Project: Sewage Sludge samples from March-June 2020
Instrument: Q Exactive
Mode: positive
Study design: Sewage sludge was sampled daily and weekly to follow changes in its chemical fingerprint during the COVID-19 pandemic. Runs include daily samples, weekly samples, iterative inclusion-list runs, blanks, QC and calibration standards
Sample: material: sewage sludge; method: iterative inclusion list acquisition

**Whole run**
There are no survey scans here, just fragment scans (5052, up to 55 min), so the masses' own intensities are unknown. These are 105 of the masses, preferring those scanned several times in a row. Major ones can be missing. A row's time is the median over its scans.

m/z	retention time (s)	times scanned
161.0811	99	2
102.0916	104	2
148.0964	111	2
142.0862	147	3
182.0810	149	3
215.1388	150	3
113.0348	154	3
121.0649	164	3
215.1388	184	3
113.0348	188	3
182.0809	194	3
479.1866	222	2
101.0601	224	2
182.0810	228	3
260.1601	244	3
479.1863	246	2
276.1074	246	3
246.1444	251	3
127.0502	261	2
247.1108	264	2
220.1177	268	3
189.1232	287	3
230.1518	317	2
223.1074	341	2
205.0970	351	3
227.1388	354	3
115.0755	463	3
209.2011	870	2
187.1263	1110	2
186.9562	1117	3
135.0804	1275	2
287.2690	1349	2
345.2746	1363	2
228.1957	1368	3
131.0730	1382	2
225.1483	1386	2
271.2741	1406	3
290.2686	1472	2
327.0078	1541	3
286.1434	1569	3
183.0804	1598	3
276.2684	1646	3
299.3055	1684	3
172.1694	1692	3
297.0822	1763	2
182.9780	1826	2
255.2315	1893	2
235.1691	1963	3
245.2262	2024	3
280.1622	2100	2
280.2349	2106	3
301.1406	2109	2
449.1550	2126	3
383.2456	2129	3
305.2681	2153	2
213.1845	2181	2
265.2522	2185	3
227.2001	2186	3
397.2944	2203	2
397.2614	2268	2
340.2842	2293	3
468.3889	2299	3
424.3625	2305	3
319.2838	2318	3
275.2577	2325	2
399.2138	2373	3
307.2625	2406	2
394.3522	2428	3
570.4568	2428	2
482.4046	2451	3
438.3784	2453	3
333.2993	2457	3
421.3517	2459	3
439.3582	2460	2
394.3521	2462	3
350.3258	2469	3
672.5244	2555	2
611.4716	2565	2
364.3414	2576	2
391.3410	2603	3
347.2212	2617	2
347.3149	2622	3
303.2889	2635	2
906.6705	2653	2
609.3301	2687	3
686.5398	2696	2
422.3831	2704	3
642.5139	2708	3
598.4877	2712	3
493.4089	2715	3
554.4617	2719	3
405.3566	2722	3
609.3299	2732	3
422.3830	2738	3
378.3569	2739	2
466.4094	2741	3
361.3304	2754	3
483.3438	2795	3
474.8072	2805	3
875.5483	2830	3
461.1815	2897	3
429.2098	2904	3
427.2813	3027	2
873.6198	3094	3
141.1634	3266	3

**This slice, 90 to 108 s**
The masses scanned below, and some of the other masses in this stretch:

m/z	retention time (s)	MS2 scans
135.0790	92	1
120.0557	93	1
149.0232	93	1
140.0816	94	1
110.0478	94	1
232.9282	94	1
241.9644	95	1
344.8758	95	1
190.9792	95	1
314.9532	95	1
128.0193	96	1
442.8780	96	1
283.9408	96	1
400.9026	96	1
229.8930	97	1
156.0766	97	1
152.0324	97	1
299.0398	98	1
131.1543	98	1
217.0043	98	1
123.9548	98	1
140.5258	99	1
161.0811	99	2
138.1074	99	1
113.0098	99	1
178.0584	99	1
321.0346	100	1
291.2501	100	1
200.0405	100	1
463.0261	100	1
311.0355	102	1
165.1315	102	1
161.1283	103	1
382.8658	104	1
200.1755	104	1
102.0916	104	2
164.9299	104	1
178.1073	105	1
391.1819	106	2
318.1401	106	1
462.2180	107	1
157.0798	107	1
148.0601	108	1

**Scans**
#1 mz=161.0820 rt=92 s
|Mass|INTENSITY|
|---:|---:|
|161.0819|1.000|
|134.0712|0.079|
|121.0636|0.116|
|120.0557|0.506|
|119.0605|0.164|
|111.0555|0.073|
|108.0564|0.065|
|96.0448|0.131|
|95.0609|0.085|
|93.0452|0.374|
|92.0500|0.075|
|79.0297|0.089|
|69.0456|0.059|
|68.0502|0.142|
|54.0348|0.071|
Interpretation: Fragments: 120.0557 C6H6N3+, 119.0605 C7H7N2+, 95.0609 C5H7N2+, 93.0452 C5H5N2+, 79.0297 C4H3N2+, 68.0502 C4H6N+. Ion formula C8H9N4+; adduct and structure open. Confidence 1.00.

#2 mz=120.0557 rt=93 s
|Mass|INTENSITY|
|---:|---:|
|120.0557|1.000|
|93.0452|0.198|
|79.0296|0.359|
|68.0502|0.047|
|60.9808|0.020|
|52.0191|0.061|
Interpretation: Assigned ions: 93.0452 C5H5N2+, 79.0296 C4H3N2+, 52.0191 C3H2N+. Ion formula C6H6N3+; adduct and structure open. Confidence 1.00.

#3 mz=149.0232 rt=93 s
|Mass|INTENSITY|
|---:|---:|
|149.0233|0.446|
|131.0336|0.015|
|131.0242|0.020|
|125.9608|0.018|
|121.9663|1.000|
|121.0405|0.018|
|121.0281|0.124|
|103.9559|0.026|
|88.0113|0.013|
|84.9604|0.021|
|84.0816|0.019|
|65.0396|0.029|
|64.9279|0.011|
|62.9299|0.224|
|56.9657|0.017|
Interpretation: Precursor loses CO to 121.0281. Ion formula C8H5O3+; adduct and structure open. A better scan would help confirm this. Some main peaks are unassigned, so the spectrum may be mixed.

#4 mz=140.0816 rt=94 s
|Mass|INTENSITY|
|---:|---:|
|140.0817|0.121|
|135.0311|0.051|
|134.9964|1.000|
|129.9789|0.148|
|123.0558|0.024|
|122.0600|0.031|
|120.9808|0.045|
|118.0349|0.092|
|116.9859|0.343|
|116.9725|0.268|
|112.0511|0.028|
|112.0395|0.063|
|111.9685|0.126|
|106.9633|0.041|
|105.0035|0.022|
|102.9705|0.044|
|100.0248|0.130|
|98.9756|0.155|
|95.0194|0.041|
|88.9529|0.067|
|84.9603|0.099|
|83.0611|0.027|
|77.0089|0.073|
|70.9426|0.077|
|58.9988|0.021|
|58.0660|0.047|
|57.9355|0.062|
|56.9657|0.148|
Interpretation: Tentative composition C6H10N3O+. Some main peaks are unassigned, so the spectrum may be mixed.

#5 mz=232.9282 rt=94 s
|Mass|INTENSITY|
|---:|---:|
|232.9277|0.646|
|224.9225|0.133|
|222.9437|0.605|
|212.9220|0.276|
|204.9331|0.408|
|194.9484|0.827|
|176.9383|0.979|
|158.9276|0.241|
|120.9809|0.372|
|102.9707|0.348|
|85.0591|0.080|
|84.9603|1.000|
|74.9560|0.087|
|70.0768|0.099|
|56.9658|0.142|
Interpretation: Likely inorganic or metal-containing ion. Confidence 0.80.

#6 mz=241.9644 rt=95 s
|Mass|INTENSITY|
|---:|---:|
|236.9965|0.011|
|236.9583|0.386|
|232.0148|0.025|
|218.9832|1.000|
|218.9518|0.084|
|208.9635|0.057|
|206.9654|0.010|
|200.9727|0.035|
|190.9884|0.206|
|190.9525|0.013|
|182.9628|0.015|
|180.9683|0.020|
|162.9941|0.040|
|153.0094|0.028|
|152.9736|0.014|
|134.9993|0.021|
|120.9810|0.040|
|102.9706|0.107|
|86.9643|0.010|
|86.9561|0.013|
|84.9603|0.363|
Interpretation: Likely inorganic or metal-containing ion. Confidence 0.80.

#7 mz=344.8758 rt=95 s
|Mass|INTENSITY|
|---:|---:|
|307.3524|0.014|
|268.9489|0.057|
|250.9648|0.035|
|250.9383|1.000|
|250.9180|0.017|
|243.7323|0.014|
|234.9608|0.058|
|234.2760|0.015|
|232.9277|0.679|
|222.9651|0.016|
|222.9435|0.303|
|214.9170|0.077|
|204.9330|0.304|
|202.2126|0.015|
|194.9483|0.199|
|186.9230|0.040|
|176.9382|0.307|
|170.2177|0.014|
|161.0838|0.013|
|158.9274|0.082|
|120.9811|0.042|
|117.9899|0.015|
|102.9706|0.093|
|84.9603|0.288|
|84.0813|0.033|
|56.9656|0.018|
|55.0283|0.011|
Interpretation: Likely inorganic or metal-containing ion. Confidence 0.80.

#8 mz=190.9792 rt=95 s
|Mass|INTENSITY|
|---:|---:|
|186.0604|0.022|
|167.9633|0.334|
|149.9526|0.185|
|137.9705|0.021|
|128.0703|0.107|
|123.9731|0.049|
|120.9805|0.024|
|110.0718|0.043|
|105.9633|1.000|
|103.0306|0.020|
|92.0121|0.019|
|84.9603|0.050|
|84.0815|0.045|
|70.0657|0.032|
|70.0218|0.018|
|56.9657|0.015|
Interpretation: Likely inorganic or metal-containing ion. Confidence 0.80.

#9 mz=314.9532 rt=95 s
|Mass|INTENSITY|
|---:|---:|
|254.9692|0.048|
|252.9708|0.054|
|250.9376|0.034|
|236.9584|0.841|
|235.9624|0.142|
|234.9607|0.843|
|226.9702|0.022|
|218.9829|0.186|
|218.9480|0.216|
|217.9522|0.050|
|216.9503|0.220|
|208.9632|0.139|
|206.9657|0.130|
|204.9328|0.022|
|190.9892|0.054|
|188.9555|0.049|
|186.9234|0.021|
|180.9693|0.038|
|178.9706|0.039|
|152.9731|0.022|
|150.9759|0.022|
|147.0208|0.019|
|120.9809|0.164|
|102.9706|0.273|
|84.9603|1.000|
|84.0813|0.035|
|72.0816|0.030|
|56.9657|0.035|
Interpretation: Likely inorganic or metal-containing ion. Confidence 0.80.

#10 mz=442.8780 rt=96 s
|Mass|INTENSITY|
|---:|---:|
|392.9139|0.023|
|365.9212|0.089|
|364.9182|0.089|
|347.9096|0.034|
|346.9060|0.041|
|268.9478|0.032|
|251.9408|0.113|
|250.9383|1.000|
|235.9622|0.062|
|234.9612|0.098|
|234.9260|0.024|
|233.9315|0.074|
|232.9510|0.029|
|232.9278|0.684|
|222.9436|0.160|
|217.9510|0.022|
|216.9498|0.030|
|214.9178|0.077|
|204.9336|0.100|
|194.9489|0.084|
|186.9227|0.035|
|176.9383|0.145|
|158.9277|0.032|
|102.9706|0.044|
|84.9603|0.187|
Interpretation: Likely inorganic or metal-containing ion. Confidence 0.80.

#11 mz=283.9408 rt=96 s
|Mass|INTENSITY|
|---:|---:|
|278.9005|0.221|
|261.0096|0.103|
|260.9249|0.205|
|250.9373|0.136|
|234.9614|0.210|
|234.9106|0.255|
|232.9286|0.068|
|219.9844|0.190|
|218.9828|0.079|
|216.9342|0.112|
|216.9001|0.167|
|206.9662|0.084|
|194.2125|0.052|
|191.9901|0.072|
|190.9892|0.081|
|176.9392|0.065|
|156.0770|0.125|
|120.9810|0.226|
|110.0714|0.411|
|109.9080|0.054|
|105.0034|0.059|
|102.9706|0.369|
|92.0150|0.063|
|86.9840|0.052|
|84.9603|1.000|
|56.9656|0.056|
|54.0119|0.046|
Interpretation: Likely inorganic or metal-containing ion. Confidence 0.80.

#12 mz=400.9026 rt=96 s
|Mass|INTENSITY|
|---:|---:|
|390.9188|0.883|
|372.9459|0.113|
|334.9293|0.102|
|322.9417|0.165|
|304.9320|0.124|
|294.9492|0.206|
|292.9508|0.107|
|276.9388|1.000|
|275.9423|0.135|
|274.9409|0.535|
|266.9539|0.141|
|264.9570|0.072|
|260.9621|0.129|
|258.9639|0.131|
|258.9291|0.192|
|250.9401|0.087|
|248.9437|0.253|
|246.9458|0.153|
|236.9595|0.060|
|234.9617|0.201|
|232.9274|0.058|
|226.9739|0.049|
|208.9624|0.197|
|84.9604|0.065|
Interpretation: Likely inorganic or metal-containing ion. Confidence 0.65.

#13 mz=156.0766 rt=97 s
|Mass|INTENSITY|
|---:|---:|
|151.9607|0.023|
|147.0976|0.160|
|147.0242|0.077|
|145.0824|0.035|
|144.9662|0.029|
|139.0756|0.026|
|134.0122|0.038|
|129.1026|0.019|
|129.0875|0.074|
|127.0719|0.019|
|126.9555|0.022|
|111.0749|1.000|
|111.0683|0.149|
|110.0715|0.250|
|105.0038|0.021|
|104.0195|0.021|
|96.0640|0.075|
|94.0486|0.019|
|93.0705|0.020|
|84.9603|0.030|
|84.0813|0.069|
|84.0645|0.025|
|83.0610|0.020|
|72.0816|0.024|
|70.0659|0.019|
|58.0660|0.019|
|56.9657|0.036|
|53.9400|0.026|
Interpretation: Precursor loses CH2O2 to 110.0715. C6H10N3O2+; most likely C6H9N3O2 as [M+H]+. No structure assigned. Some main peaks are unassigned, so the spectrum may be mixed.

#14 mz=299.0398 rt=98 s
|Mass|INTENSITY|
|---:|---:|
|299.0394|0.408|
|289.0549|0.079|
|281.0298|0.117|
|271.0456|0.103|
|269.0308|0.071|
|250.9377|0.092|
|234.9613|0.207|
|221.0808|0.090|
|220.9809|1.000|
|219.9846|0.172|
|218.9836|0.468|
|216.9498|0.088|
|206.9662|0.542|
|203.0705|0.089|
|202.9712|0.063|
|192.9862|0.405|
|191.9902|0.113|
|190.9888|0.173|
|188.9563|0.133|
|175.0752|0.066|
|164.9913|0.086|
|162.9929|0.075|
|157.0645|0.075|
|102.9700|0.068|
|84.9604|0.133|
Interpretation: Likely inorganic or metal-containing ion. Confidence 0.80.

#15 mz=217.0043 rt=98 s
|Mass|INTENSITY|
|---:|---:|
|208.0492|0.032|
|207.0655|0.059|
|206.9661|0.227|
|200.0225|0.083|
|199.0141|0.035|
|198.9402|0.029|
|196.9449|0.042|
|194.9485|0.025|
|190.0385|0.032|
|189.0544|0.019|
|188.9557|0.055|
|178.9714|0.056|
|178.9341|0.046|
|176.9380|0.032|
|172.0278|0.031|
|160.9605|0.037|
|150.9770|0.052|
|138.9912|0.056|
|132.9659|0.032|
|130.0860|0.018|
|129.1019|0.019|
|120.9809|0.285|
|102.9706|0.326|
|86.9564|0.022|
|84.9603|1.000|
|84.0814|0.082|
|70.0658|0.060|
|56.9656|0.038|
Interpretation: Likely inorganic or metal-containing ion. Confidence 0.65.

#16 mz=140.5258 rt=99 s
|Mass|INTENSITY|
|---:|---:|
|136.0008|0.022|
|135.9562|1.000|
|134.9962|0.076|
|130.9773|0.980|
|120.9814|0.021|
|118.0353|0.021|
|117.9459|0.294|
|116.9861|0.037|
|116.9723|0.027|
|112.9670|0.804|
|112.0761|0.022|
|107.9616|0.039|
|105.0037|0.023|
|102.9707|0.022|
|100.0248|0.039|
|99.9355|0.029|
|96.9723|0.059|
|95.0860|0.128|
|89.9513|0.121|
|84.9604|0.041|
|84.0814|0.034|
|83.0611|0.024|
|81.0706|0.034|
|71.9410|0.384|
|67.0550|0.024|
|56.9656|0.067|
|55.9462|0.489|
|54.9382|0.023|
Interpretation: Likely inorganic or metal-containing ion. Confidence 0.65.

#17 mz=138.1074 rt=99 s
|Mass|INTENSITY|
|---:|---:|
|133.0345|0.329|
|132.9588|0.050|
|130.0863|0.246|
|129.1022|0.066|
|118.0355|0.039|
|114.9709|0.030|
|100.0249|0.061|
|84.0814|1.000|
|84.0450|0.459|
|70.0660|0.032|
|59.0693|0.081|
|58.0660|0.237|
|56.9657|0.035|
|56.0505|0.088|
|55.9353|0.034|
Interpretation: No formula scored well. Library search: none.

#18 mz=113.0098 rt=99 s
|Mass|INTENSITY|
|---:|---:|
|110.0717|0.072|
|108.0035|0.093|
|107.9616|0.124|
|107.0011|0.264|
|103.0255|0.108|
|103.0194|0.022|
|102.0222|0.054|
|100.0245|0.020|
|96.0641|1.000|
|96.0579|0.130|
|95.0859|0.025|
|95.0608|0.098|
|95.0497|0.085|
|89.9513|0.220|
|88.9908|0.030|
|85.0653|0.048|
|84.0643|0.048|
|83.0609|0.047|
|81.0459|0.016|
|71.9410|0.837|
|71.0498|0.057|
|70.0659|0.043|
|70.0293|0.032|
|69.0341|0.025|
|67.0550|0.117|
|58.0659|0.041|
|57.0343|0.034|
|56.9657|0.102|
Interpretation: No formula scored well. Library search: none.

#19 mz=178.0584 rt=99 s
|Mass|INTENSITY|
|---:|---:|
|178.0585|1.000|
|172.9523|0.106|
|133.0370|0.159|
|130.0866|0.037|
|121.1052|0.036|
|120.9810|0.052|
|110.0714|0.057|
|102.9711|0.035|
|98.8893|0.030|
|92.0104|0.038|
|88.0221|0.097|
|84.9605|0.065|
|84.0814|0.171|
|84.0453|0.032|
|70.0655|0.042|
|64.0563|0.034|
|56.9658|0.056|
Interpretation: Comes out with scan 13, and together they fit one molecule, C6H9N3O2, as [M+H]+ there and [M+Na]+ here. That would make the ion C6H9N3NaO2+.

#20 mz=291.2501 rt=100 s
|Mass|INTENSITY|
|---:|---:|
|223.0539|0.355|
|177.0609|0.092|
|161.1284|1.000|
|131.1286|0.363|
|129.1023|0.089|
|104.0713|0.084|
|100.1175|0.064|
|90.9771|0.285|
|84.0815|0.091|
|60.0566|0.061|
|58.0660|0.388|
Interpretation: By mass alone: 84.0815 C5H10N+. No formula scored well. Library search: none.

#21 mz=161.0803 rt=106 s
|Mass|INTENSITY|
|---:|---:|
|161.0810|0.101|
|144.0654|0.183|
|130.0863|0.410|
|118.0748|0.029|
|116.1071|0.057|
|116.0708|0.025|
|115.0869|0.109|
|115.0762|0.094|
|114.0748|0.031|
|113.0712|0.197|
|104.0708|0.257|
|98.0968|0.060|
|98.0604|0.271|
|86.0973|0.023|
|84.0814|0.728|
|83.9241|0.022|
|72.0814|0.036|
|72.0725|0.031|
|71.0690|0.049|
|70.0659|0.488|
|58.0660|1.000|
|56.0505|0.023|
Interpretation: By mass alone: 115.0869 C5H11N2O+, 113.0712 C5H9N2O+, 104.0708 C4H10NO2+, 98.0604 C5H8NO+, 84.0814 C5H10N+. No formula scored well. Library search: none.

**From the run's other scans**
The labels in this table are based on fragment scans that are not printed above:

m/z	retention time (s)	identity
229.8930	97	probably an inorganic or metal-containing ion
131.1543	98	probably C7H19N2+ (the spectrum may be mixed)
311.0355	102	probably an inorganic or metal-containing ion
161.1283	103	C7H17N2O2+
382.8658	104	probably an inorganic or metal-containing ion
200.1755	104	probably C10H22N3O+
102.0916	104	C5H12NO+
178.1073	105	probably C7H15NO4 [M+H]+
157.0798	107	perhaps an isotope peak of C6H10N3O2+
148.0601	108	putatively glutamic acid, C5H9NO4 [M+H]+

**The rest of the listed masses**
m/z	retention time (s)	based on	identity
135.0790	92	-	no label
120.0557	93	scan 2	C6H6N3+
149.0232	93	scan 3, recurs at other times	probably C8H5O3+ (the spectrum may be mixed) (perhaps background, or a peak's tail)
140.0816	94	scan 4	tentatively C6H10N3O+ (the spectrum may be mixed)
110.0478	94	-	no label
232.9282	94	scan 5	probably an inorganic or metal-containing ion
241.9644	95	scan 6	probably an inorganic or metal-containing ion
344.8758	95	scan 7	probably an inorganic or metal-containing ion
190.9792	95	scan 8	probably an inorganic or metal-containing ion
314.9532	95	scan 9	probably an inorganic or metal-containing ion
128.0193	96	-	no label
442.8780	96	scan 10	probably an inorganic or metal-containing ion
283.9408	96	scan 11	probably an inorganic or metal-containing ion
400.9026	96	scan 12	probably an inorganic or metal-containing ion
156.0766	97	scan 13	probably C6H9N3O2 [M+H]+ (the spectrum may be mixed)
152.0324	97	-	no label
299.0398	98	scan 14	probably an inorganic or metal-containing ion
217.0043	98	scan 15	probably an inorganic or metal-containing ion
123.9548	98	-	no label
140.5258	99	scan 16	probably an inorganic or metal-containing ion
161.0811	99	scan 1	C8H9N4+
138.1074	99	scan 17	no label
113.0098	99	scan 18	no label
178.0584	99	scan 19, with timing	probably [M+Na]+ of the molecule that gives 156.0766 (C6H9N3O2)
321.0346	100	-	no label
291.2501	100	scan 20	no label
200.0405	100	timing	probably [M+2Na-H]+ of the molecule that gives 156.0766 (C6H9N3O2)
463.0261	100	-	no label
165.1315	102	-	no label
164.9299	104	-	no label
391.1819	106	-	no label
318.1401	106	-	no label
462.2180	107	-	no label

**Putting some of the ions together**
- At 97 s, 3 masses probably come from one molecule, C6H9N3O2: 156.0766 [M+H]+, 178.0584 [M+Na]+ and 200.0405 [M+2Na-H]+.